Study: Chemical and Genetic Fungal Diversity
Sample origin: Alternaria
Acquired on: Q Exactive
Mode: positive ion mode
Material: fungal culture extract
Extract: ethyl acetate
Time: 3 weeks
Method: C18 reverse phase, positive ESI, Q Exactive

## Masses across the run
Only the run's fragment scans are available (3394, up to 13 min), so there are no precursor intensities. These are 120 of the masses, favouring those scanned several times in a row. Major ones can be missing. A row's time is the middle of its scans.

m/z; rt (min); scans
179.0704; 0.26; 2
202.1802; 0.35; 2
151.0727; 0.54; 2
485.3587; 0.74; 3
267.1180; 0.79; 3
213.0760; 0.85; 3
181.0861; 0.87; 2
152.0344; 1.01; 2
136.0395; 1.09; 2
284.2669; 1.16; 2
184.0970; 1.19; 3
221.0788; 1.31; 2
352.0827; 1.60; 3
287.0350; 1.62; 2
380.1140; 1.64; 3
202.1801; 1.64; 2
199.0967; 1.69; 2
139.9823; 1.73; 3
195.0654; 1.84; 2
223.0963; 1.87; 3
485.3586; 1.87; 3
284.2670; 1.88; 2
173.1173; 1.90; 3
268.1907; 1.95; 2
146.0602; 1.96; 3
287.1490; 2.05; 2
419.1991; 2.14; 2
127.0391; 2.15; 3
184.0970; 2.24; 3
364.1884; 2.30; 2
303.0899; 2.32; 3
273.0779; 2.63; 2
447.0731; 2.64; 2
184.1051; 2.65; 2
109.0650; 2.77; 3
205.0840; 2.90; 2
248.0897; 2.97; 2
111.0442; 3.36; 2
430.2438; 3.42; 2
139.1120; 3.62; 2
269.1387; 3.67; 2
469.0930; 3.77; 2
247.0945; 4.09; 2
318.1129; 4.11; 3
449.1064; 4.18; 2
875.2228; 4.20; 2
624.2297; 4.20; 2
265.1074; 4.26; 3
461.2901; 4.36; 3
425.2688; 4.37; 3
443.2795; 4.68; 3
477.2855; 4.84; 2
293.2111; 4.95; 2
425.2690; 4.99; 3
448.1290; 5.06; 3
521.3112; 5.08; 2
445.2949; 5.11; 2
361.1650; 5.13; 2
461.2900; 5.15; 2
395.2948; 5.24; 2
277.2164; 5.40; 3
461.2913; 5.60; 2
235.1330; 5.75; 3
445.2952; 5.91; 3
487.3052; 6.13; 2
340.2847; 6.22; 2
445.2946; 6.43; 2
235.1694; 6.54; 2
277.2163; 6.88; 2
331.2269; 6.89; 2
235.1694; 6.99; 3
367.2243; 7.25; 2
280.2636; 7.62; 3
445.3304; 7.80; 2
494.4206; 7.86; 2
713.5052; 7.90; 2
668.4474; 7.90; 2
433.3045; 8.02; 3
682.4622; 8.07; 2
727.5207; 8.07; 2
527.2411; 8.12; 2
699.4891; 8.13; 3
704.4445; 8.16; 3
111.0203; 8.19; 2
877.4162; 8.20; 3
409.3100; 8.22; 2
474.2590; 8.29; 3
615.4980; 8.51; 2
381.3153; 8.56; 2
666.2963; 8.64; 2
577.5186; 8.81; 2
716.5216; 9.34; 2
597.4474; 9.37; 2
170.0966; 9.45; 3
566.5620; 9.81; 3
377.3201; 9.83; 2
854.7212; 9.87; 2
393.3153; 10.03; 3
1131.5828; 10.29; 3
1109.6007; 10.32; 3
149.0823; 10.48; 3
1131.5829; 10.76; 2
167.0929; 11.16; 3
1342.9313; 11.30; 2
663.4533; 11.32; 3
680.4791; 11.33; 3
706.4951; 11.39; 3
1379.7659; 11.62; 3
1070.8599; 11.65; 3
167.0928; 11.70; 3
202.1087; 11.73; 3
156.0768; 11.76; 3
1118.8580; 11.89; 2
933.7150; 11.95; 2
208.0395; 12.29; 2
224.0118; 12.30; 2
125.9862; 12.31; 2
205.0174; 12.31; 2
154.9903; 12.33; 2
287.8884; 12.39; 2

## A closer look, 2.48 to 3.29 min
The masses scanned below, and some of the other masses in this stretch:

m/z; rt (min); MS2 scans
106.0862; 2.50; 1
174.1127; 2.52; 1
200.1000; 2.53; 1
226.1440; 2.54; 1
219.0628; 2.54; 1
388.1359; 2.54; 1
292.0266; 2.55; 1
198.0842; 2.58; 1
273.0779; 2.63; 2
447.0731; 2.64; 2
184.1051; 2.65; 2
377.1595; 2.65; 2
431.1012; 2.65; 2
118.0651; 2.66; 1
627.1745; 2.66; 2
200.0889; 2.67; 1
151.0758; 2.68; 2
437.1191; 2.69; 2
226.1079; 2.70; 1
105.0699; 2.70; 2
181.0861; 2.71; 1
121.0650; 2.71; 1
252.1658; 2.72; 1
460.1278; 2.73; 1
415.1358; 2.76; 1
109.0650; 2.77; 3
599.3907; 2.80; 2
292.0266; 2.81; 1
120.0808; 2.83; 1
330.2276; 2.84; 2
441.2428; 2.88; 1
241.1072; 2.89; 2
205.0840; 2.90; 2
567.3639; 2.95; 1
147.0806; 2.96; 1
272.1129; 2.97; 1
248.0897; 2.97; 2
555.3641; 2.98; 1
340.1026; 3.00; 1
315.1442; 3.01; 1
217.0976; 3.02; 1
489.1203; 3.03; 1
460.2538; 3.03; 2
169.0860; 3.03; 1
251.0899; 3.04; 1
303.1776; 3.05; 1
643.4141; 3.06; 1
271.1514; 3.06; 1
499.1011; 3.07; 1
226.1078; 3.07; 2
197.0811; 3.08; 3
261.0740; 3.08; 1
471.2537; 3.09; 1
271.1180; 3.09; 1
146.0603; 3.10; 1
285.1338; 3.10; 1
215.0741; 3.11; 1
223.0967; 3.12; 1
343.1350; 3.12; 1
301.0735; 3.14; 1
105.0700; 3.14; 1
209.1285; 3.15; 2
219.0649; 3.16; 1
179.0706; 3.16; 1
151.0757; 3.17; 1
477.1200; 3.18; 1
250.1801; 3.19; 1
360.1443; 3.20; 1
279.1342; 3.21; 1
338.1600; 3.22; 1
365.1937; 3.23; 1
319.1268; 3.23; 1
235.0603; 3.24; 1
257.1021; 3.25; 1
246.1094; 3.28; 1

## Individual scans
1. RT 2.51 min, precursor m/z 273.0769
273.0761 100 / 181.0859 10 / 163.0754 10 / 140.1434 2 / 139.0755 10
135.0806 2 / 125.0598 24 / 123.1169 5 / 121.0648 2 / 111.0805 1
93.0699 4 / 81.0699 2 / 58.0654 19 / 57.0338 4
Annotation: Best ion formula, uncertain: C15H13O5+. This scan alone may not settle the call.

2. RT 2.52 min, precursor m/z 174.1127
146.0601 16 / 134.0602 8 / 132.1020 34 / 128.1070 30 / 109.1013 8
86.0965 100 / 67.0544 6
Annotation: Level 2: N-acetyl-l-leucine | C8H15NO3 | [M+H]+ | N(C(C)=O)C(CC(C)C)C(=O)O Isomers are not excluded. Belongs to Organic acids and derivatives > Carboxylic acids and derivatives.
Peak assignments:
- m/z 86.0965 C5H12N+ (C3H4O3 lost)
- m/z 128.1070 C7H14NO+ (CH2O2 lost)
- m/z 132.1020 C6H14NO2+ (C2H2O lost)

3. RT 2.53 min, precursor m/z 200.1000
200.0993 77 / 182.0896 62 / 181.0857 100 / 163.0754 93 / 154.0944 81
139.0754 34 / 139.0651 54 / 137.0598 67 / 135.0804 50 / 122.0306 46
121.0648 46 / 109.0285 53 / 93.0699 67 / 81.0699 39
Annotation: C10H15O4+; most likely C10H14O4 as [M+H]+. No structure assigned. What was isolated is the M+1 isotope of that ion. Confidence 0.85.

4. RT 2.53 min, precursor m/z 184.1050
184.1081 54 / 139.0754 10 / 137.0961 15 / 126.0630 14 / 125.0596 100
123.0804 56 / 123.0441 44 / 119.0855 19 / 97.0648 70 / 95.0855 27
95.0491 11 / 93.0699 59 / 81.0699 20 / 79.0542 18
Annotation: C10H15O3+; most likely C10H14O3 as [M+H]+. No structure assigned. What was isolated is the M+1 isotope of that ion. Confidence 0.92.

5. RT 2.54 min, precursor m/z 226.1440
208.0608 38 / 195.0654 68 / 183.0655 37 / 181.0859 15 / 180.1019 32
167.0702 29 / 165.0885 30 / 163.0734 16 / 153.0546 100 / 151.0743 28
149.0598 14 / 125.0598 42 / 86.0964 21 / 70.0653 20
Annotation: Best ion formula, uncertain: C12H20NO3+. Confidence 0.83.
Peak assignments:
- m/z 125.0598 C7H9O2+ (C5H11NO lost)
- m/z 149.0598 C9H9O2+
- m/z 153.0546 C8H9O3+ (C4H11N lost)
- m/z 167.0702 C9H11O3+ (C3H9N lost)
- m/z 180.1019 C10H14NO2+ (C2H6O lost)
- m/z 181.0859 C10H13O3+ (C2H7N lost)

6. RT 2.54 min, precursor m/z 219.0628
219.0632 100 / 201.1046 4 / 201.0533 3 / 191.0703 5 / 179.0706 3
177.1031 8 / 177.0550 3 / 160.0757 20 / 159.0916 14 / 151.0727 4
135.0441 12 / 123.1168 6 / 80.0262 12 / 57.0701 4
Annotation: Best ion formula, uncertain: C10H12NaO4+. This scan alone may not settle the call.

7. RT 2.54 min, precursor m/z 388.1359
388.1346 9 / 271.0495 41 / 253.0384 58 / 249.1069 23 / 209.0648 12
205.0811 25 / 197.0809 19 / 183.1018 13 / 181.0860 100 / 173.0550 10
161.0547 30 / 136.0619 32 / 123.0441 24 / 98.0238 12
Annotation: Fragments with one fitting formula: 136.0619 C5H6N5+, 123.0441 C7H7O2+, 98.0238 C4H4NO2+. No formula scored well. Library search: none.

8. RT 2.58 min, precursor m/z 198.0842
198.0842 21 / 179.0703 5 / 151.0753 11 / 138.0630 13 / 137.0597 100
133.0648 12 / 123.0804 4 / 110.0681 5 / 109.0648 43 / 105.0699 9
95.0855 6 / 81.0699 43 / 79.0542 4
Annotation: C10H13O4+; most likely C10H12O4 as [M+H]+. No structure assigned. What was isolated is the M+1 isotope of that ion. Confidence 0.87.

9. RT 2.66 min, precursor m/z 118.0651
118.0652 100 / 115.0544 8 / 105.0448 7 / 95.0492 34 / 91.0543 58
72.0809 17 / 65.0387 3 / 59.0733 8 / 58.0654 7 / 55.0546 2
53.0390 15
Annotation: Composition C8H8N+; not identified further.

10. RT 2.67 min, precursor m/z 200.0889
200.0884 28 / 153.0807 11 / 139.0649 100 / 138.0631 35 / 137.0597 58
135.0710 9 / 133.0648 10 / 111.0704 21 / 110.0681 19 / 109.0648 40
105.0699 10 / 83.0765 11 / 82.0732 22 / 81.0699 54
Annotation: No formula scored well. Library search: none.

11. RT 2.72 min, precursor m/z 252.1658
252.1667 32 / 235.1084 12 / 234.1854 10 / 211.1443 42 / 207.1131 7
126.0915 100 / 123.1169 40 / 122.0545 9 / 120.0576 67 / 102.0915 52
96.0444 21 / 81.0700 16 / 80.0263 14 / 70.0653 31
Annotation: No formula scored well. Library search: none.

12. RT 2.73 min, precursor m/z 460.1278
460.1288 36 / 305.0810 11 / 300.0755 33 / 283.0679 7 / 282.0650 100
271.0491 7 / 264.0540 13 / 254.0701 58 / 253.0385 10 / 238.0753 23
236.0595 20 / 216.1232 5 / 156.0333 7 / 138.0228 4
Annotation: Formula candidates: C19H28NO8P2+, score 0.31. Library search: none.

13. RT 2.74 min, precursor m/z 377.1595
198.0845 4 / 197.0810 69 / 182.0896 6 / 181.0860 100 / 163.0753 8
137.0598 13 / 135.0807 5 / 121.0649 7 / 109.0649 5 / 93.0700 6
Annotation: C20H25O7+; most likely C20H24O7 as [M+H]+. No structure assigned. Confidence 0.86.
Peak assignments:
- m/z 93.0700 C7H9+
- m/z 109.0649 C7H9O+
- m/z 121.0649 C8H9O+
- m/z 135.0807 C9H11O+
- m/z 137.0598 C8H9O2+
- m/z 163.0753 C10H11O2+
- m/z 181.0860 C10H13O3+ (C10H12O4 lost)
- m/z 197.0810 C10H13O4+ (C10H12O3 lost)

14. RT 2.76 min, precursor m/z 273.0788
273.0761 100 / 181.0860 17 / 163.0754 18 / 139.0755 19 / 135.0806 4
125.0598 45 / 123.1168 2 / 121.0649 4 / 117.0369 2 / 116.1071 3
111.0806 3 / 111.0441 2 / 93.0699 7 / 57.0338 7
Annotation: Formula candidates: C12H17O5S+, score 0.52; C14H14N2O2P+, score 0.48. If right, neutral C12H16O5S, [M+H]+. If C12H17O5S+: fragment formulas: 181.0860 C10H13O3+, 163.0754 C10H11O2+, 139.0755 C8H11O2+, 135.0806 C9H11O+, 125.0598 C7H9O2+, 123.1168 C9H15+, 121.0649 C8H9O+, 117.0369 C5H9OS+, 111.0806 C7H11O+, 111.0441 C6H7O2+, 93.0699 C7H9+, 57.0338 C3H5O+. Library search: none.

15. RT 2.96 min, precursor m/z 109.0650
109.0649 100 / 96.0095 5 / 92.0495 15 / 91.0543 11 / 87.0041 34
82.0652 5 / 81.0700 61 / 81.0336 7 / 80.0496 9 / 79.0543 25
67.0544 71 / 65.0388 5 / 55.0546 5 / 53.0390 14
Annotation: Composition C7H9O+; not identified further. Confidence 1.00.
Peak assignments:
- m/z 53.0390 C4H5+ (C3H4O lost)
- m/z 55.0546 C4H7+ (C3H2O lost)
- m/z 65.0388 C5H5+ (C2H4O lost)
- m/z 67.0544 C5H7+ (C2H2O lost)
- m/z 79.0543 C6H7+ (CH2O lost)
- m/z 81.0336 C5H5O+ (C2H4 lost)
- m/z 81.0700 C6H9+ (CO lost)
- m/z 91.0543 C7H7+ (H2O lost)
- m/z 109.0649 C7H9O+ precursor

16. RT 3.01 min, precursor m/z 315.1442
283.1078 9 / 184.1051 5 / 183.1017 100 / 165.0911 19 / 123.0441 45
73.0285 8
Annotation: Best ion formula, uncertain: C15H23O7+. Confidence 0.54.
Peak assignments:
- m/z 73.0285 C3H5O2+
- m/z 123.0441 C7H7O2+ (C8H16O5 lost)
- m/z 165.0911 C10H13O2+ (C5H10O5 lost)
- m/z 183.1017 C10H15O3+ (C5H8O4 lost)
Candidates for C15H22O7 [M+H]+, with the chance of each:
- 0.11 CC(CCc1ccc(O)cc1O)OC1OCC(O)C(O)C1O
- 0.03 CC1=CC(=O)OC2CC(OC3OCC(O)C(O)C3O)CCC12
- 0.86 something else

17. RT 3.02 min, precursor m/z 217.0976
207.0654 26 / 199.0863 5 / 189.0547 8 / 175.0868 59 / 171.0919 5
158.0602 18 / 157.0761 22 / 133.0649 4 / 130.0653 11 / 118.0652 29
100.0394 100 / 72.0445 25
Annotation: Composition C12H13N2O2+; not identified further. Confidence 1.00. Class: Indoles and derivatives.
Peak assignments:
- m/z 72.0445 C3H6NO+ (C9H7NO lost)
- m/z 100.0394 C4H6NO2+ (C8H7N lost)
- m/z 118.0652 C8H8N+ (C4H5NO2 lost)
- m/z 130.0653 C9H8N+ (C3H5NO2 lost)
- m/z 133.0649 C9H9O+ (C3H4N2O lost)
- m/z 157.0761 C10H9N2+ (C2H4O2 lost)
- m/z 158.0602 C10H8NO+ (C2H5NO lost)
- m/z 171.0919 C11H11N2+ (CH2O2 lost)
- m/z 175.0868 C10H11N2O+ (C2H2O lost)
- m/z 199.0863 C12H11N2O+ (H2O lost)

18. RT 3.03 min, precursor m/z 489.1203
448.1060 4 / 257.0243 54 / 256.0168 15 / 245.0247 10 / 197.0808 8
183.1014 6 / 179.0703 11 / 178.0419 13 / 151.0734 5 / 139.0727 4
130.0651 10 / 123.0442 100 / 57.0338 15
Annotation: Fragments with one fitting formula: 130.0651 C9H8N+, 123.0442 C7H7O2+, 57.0338 C3H5O+. No formula scored well. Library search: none.

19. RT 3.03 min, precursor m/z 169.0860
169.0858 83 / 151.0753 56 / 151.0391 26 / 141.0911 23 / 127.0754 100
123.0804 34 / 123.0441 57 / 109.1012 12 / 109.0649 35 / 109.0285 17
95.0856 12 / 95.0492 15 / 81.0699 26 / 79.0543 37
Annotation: C9H13O3+; most likely C9H12O3 as [M+H]+. No structure assigned. Confidence 0.87.
Peak assignments:
- m/z 79.0543 C6H7+ (C3H6O3 lost)
- m/z 81.0699 C6H9+ (C3H4O3 lost)
- m/z 95.0492 C6H7O+ (C3H6O2 lost)
- m/z 95.0856 C7H11+ (C2H2O3 lost)
- m/z 109.0285 C6H5O2+ (C3H8O lost)
- m/z 109.0649 C7H9O+ (C2H4O2 lost)
- m/z 123.0441 C7H7O2+ (C2H6O lost)
- m/z 123.0804 C8H11O+ (CH2O2 lost)
- m/z 127.0754 C7H11O2+ (C2H2O lost)
- m/z 141.0911 C8H13O2+ (CO lost)
- m/z 151.0753 C9H11O2+ (H2O lost)
- m/z 169.0858 C9H13O3+ precursor
Candidates for C9H12O3 [M+H]+, with the chance of each:
- 0.06 3-methyl-4,7-dioxooct-2-enal, CC(=O)CCC(=O)C(C)=CC=O
- 0.05 3-acetyl-4-methylhex-3-ene-2,5-dione, CC(=O)C(C)=C(C(C)=O)C(C)=O
- 0.04 4-acetylhept-3-ene-2,6-dione, CC(=O)C=C(CC(C)=O)C(C)=O
- 0.04 CC(=O)C1=C(C)OC2OCCC12
- 0.81 something else

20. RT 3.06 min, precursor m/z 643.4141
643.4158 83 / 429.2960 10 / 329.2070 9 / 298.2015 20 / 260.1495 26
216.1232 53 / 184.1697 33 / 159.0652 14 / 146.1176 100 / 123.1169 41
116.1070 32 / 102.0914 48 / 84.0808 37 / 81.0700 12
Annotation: Best ion formula, uncertain: C33H59N2O10+. Confidence 0.59.
Peak assignments:
- m/z 81.0700 C6H9+
- m/z 84.0808 C5H10N+
- m/z 102.0914 C5H12NO+
- m/z 116.1070 C6H14NO+
- m/z 123.1169 C9H15+
- m/z 146.1176 C7H16NO2+
- m/z 159.0652 C7H11O4+
- m/z 184.1697 C11H22NO+
- m/z 216.1232 C10H18NO4+
- m/z 260.1495 C12H22NO5+
- m/z 298.2015 C16H28NO4+
- m/z 329.2070 C16H29N2O5+
- m/z 429.2960 C22H41N2O6+
- m/z 643.4158 C33H59N2O10+ precursor

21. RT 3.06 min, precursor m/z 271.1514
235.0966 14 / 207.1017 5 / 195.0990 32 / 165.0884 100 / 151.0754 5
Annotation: Composition C10H19N6O3+; not identified further. This ion alone may not settle the call. Confidence 0.93.
Peak assignments:
- m/z 165.0884 C6H9N6+ (C4H10O3 lost)
- m/z 195.0990 C7H11N6O+ (C3H8O2 lost)

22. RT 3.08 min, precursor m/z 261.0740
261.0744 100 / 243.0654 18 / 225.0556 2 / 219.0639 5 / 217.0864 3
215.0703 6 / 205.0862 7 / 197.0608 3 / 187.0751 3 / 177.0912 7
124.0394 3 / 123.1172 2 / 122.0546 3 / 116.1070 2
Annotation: Best ion formula, uncertain: C12H14NaO5+. This ion alone may not settle the call.

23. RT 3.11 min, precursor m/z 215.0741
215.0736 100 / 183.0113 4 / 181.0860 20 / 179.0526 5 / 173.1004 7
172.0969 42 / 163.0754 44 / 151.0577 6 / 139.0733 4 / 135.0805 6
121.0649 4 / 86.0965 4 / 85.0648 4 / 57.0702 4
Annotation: Precursor loses H2S to 181.0860, 2 H2O to 179.0526, CH2O2 + H2O to 151.0577. Fragments with one fitting formula: 135.0805 C9H11O+, 121.0649 C8H9O+, 85.0648 C5H9O+, 57.0702 C4H9+. No formula scored well. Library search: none.

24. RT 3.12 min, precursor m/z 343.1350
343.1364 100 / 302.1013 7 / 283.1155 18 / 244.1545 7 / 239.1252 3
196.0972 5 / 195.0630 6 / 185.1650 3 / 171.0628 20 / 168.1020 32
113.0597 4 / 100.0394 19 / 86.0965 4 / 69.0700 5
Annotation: Fragments with one fitting formula: 113.0597 C6H9O2+, 100.0394 C4H6NO2+, 86.0965 C5H12N+, 69.0700 C5H9+. No formula scored well. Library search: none.

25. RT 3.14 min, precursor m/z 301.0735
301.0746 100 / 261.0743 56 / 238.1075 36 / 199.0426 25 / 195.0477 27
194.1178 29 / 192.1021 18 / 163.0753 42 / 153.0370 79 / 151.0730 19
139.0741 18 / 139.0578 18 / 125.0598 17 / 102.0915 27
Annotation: Best ion formula, uncertain: C13H17O6S+. This scan alone may not settle the call. Confidence 0.64.
Peak assignments:
- m/z 125.0598 C7H9O2+ (C6H8O4S lost)
- m/z 139.0578 C8H11S+ (C5H6O6 lost)
- m/z 153.0370 C8H9OS+ (C5H8O5 lost)
- m/z 163.0753 C10H11O2+ (C3H6O4S lost)
- m/z 195.0477 C10H11O2S+ (C3H6O4 lost)
- m/z 199.0426 C9H11O3S+ (C4H6O3 lost)
- m/z 301.0746 C13H17O6S+ precursor

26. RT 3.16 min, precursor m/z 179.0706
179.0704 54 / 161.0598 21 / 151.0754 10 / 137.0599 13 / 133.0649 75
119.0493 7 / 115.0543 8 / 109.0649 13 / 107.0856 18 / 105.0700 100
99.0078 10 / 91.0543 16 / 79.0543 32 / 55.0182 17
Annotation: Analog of 2-(hydroxymethyl)benzoic acid (O=C(O)c1ccccc1CO); mass difference +26.0157, +C2H2. Likely C10H10O3, observed as [M+H]+. Treat the relationship as a lead only.
Peak assignments:
- m/z 55.0182 C3H3O+ (C7H8O2 lost)
- m/z 79.0543 C6H7+ (C4H4O3 lost)
- m/z 91.0543 C7H7+ (C3H4O3 lost)
- m/z 105.0700 C8H9+ (C2H2O3 lost)
- m/z 107.0856 C8H11+ (C2O3 lost)
- m/z 109.0649 C7H9O+ (C3H2O2 lost)
- m/z 119.0493 C8H7O+ (C2H4O2 lost)
- m/z 133.0649 C9H9O+ (CH2O2 lost)
- m/z 137.0599 C8H9O2+ (C2H2O lost)
- m/z 151.0754 C9H11O2+ (CO lost)
- m/z 161.0598 C10H9O2+ (H2O lost)
- m/z 179.0704 C10H11O3+ precursor

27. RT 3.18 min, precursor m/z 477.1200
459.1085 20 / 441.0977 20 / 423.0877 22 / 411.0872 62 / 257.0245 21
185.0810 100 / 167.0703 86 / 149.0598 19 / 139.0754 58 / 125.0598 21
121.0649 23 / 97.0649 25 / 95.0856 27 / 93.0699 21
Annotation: Precursor loses H2O to 459.1085, 3 H2O to 423.0877. Fragments with one fitting formula: 139.0754 C8H11O2+, 125.0598 C7H9O2+, 121.0649 C8H9O+, 97.0649 C6H9O+, 95.0856 C7H11+, 93.0699 C7H9+. No formula scored well. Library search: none.

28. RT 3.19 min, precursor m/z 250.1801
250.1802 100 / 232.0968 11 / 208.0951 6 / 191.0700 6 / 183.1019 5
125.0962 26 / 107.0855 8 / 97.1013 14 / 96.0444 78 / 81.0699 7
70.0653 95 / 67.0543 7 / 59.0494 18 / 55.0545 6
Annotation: C15H24NO2+; most likely C15H23NO2 as [M+H]+. No structure assigned. Confidence 0.74. Class: Organooxygen compounds.
Peak assignments:
- m/z 55.0545 C4H7+ (C11H17NO2 lost)
- m/z 59.0494 C3H7O+ (C12H17NO lost)
- m/z 67.0543 C5H7+ (C10H17NO2 lost)
- m/z 70.0653 C4H8N+ (C11H16O2 lost)
- m/z 81.0699 C6H9+ (C9H15NO2 lost)
- m/z 96.0444 C5H6NO+ (C10H18O lost)
- m/z 97.1013 C7H13+ (C8H11NO2 lost)
- m/z 107.0855 C8H11+ (C7H13NO2 lost)
- m/z 125.0962 C8H13O+ (C7H11NO lost)
- m/z 250.1802 C15H24NO2+ precursor
Candidates for C15H23NO2 [M+H]+, with the chance of each:
- 0.51 1-(2,3-dihydro-1H-pyrrol-1-yl)-2-methyldec-8-ene-1,3-dione, CC=CCCCCC(=O)C(C)C(=O)N1C=CCC1
- 0.49 something else

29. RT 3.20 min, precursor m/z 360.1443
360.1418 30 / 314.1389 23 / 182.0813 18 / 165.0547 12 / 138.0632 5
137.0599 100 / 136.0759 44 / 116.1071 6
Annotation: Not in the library, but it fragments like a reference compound (O=C(O)C(Cc1ccc(O)cc1)NCCc1ccc(O)c(O)c1) offset by +42.0106 = +C2H2O. Formula C19H21NO6, [M+H]+. The formula is firmer than the structure.
Peak assignments:
- m/z 136.0759 C8H10NO+
- m/z 137.0599 C8H9O2+
- m/z 165.0547 C9H9O3+ (C10H13NO3 lost)
- m/z 182.0813 C9H12NO3+ (C10H10O3 lost)
- m/z 314.1389 C18H20NO4+ (CH2O2 lost)
- m/z 360.1418 C19H22NO6+ precursor

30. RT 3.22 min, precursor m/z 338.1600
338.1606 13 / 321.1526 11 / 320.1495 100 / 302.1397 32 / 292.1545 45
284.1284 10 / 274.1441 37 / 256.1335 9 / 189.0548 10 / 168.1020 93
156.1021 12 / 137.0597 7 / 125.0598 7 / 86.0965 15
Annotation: C17H24NO6+; most likely C17H23NO6 as [M+H]+. No structure assigned. Confidence 0.92.
Peak assignments:
- m/z 86.0965 C5H12N+
- m/z 125.0598 C7H9O2+
- m/z 137.0597 C8H9O2+
- m/z 156.1021 C8H14NO2+ (C9H10O4 lost)
- m/z 168.1020 C9H14NO2+ (C8H10O4 lost)
- m/z 189.0548 C11H9O3+ (C6H15NO3 lost)
- m/z 256.1335 C16H18NO2+
- m/z 274.1441 C16H20NO3+ (CH2O2 + H2O lost)
- m/z 284.1284 C17H18NO3+ (3 H2O lost)
- m/z 292.1545 C16H22NO4+ (CH2O2 lost)
- m/z 302.1397 C17H20NO4+ (2 H2O lost)
- m/z 320.1495 C17H22NO5+ (H2O lost)
- m/z 338.1606 C17H24NO6+ precursor

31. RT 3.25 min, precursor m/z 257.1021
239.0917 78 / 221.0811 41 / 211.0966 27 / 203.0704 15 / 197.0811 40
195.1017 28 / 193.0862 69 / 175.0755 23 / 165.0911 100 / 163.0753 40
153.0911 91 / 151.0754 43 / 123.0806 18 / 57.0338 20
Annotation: C12H17O6+; most likely C12H16O6 as [M+H]+. No structure assigned. Confidence 0.90.
Peak assignments:
- m/z 57.0338 C3H5O+
- m/z 123.0806 C8H11O+ (C4H6O5 lost)
- m/z 151.0754 C9H11O2+ (C3H6O4 lost)
- m/z 153.0911 C9H13O2+ (C3H4O4 lost)
- m/z 163.0753 C10H11O2+ (C2H6O4 lost)
- m/z 165.0911 C10H13O2+ (C2H4O4 lost)
- m/z 175.0755 C11H11O2+
- m/z 193.0862 C11H13O3+ (CH2O2 + H2O lost)
- m/z 195.1017 C11H15O3+ (CH2O3 lost)
- m/z 197.0811 C10H13O4+ (C2H4O2 lost)
- m/z 203.0704 C12H11O3+ (3 H2O lost)
- m/z 211.0966 C11H15O4+ (CH2O2 lost)
- m/z 221.0811 C12H13O4+ (2 H2O lost)
- m/z 239.0917 C12H15O5+ (H2O lost)

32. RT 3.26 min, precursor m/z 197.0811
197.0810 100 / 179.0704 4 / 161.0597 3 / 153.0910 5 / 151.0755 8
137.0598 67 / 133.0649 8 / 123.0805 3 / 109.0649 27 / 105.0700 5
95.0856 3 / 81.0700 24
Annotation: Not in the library, but it fragments like Terrein (CCCC1CC(=O)C(=O)C1=O) offset by +42.0106 = +C2H2O. So [M+H]+ of C10H12O4. Suggests an acetyl group added. The link is tentative.
Peak assignments:
- m/z 81.0700 C6H9+ (C4H4O4 lost)
- m/z 109.0649 C7H9O+ (C3H4O3 lost)
- m/z 123.0805 C8H11O+ (C2H2O3 lost)
- m/z 133.0649 C9H9O+ (CH2O2 + H2O lost)
- m/z 137.0598 C8H9O2+ (C2H4O2 lost)
- m/z 151.0755 C9H11O2+ (CH2O2 lost)
- m/z 161.0597 C10H9O2+ (2 H2O lost)
- m/z 179.0704 C10H11O3+ (H2O lost)
- m/z 197.0810 C10H13O4+ precursor

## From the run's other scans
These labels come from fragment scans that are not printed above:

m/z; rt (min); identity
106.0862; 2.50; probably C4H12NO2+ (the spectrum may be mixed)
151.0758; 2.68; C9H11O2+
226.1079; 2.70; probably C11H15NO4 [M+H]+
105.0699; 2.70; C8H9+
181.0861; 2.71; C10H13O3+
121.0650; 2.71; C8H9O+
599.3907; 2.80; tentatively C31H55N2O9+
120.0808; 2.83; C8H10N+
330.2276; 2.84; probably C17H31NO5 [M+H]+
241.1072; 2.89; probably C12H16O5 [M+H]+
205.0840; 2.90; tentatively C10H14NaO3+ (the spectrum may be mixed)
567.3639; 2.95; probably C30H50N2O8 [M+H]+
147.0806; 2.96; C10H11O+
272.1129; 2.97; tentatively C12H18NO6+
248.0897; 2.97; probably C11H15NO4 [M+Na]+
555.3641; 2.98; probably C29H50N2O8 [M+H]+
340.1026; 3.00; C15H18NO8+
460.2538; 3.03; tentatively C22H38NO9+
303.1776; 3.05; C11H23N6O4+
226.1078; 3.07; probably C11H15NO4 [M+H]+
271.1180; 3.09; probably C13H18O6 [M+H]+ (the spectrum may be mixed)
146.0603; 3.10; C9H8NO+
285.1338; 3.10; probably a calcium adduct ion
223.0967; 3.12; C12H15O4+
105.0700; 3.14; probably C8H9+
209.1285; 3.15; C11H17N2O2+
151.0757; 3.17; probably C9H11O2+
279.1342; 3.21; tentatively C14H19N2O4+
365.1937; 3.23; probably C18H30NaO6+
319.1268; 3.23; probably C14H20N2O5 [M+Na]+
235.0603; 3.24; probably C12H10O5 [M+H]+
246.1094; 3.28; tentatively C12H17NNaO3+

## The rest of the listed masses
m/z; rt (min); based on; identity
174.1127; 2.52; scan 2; putatively N-acetyl-l-leucine or an isomer, C8H15NO3 [M+H]+
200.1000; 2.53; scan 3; perhaps an isotope peak of C10H15O4+
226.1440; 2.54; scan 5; tentatively C12H20NO3+
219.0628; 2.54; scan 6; tentatively C10H12NaO4+
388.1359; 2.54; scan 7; unknown
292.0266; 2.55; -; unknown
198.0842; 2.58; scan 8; perhaps an isotope peak of C10H13O4+
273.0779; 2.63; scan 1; tentatively C15H13O5+
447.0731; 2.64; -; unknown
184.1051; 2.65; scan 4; perhaps an isotope peak of C10H15O3+
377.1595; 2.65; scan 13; probably C20H24O7 [M+H]+
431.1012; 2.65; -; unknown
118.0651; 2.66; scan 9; probably C8H8N+
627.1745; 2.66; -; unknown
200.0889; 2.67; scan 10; unknown
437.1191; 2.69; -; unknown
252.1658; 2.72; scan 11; unknown
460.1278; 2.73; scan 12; unknown
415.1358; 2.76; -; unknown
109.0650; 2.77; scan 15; C7H9O+
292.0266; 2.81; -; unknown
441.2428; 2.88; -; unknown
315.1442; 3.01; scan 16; tentatively C15H23O7+
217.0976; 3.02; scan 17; C12H13N2O2+
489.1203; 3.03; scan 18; unknown
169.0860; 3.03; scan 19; probably C9H12O3 [M+H]+
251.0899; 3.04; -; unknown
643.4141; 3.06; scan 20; tentatively C33H59N2O10+
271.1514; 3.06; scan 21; probably C10H19N6O3+
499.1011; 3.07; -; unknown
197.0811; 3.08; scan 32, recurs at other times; probably C10H12O4 [M+H]+ (perhaps background, or a peak's tail)
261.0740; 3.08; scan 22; tentatively C12H14NaO5+
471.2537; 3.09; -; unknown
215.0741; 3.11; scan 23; unknown
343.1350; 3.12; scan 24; unknown
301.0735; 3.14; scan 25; tentatively C13H17O6S+
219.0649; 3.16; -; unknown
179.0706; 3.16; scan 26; probably C10H10O3 [M+H]+
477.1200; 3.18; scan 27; unknown
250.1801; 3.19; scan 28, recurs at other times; probably C15H23NO2 [M+H]+ (perhaps background, or a peak's tail)
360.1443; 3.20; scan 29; probably C19H21NO6 [M+H]+
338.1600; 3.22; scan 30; probably C17H23NO6 [M+H]+
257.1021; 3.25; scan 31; probably C12H16O6 [M+H]+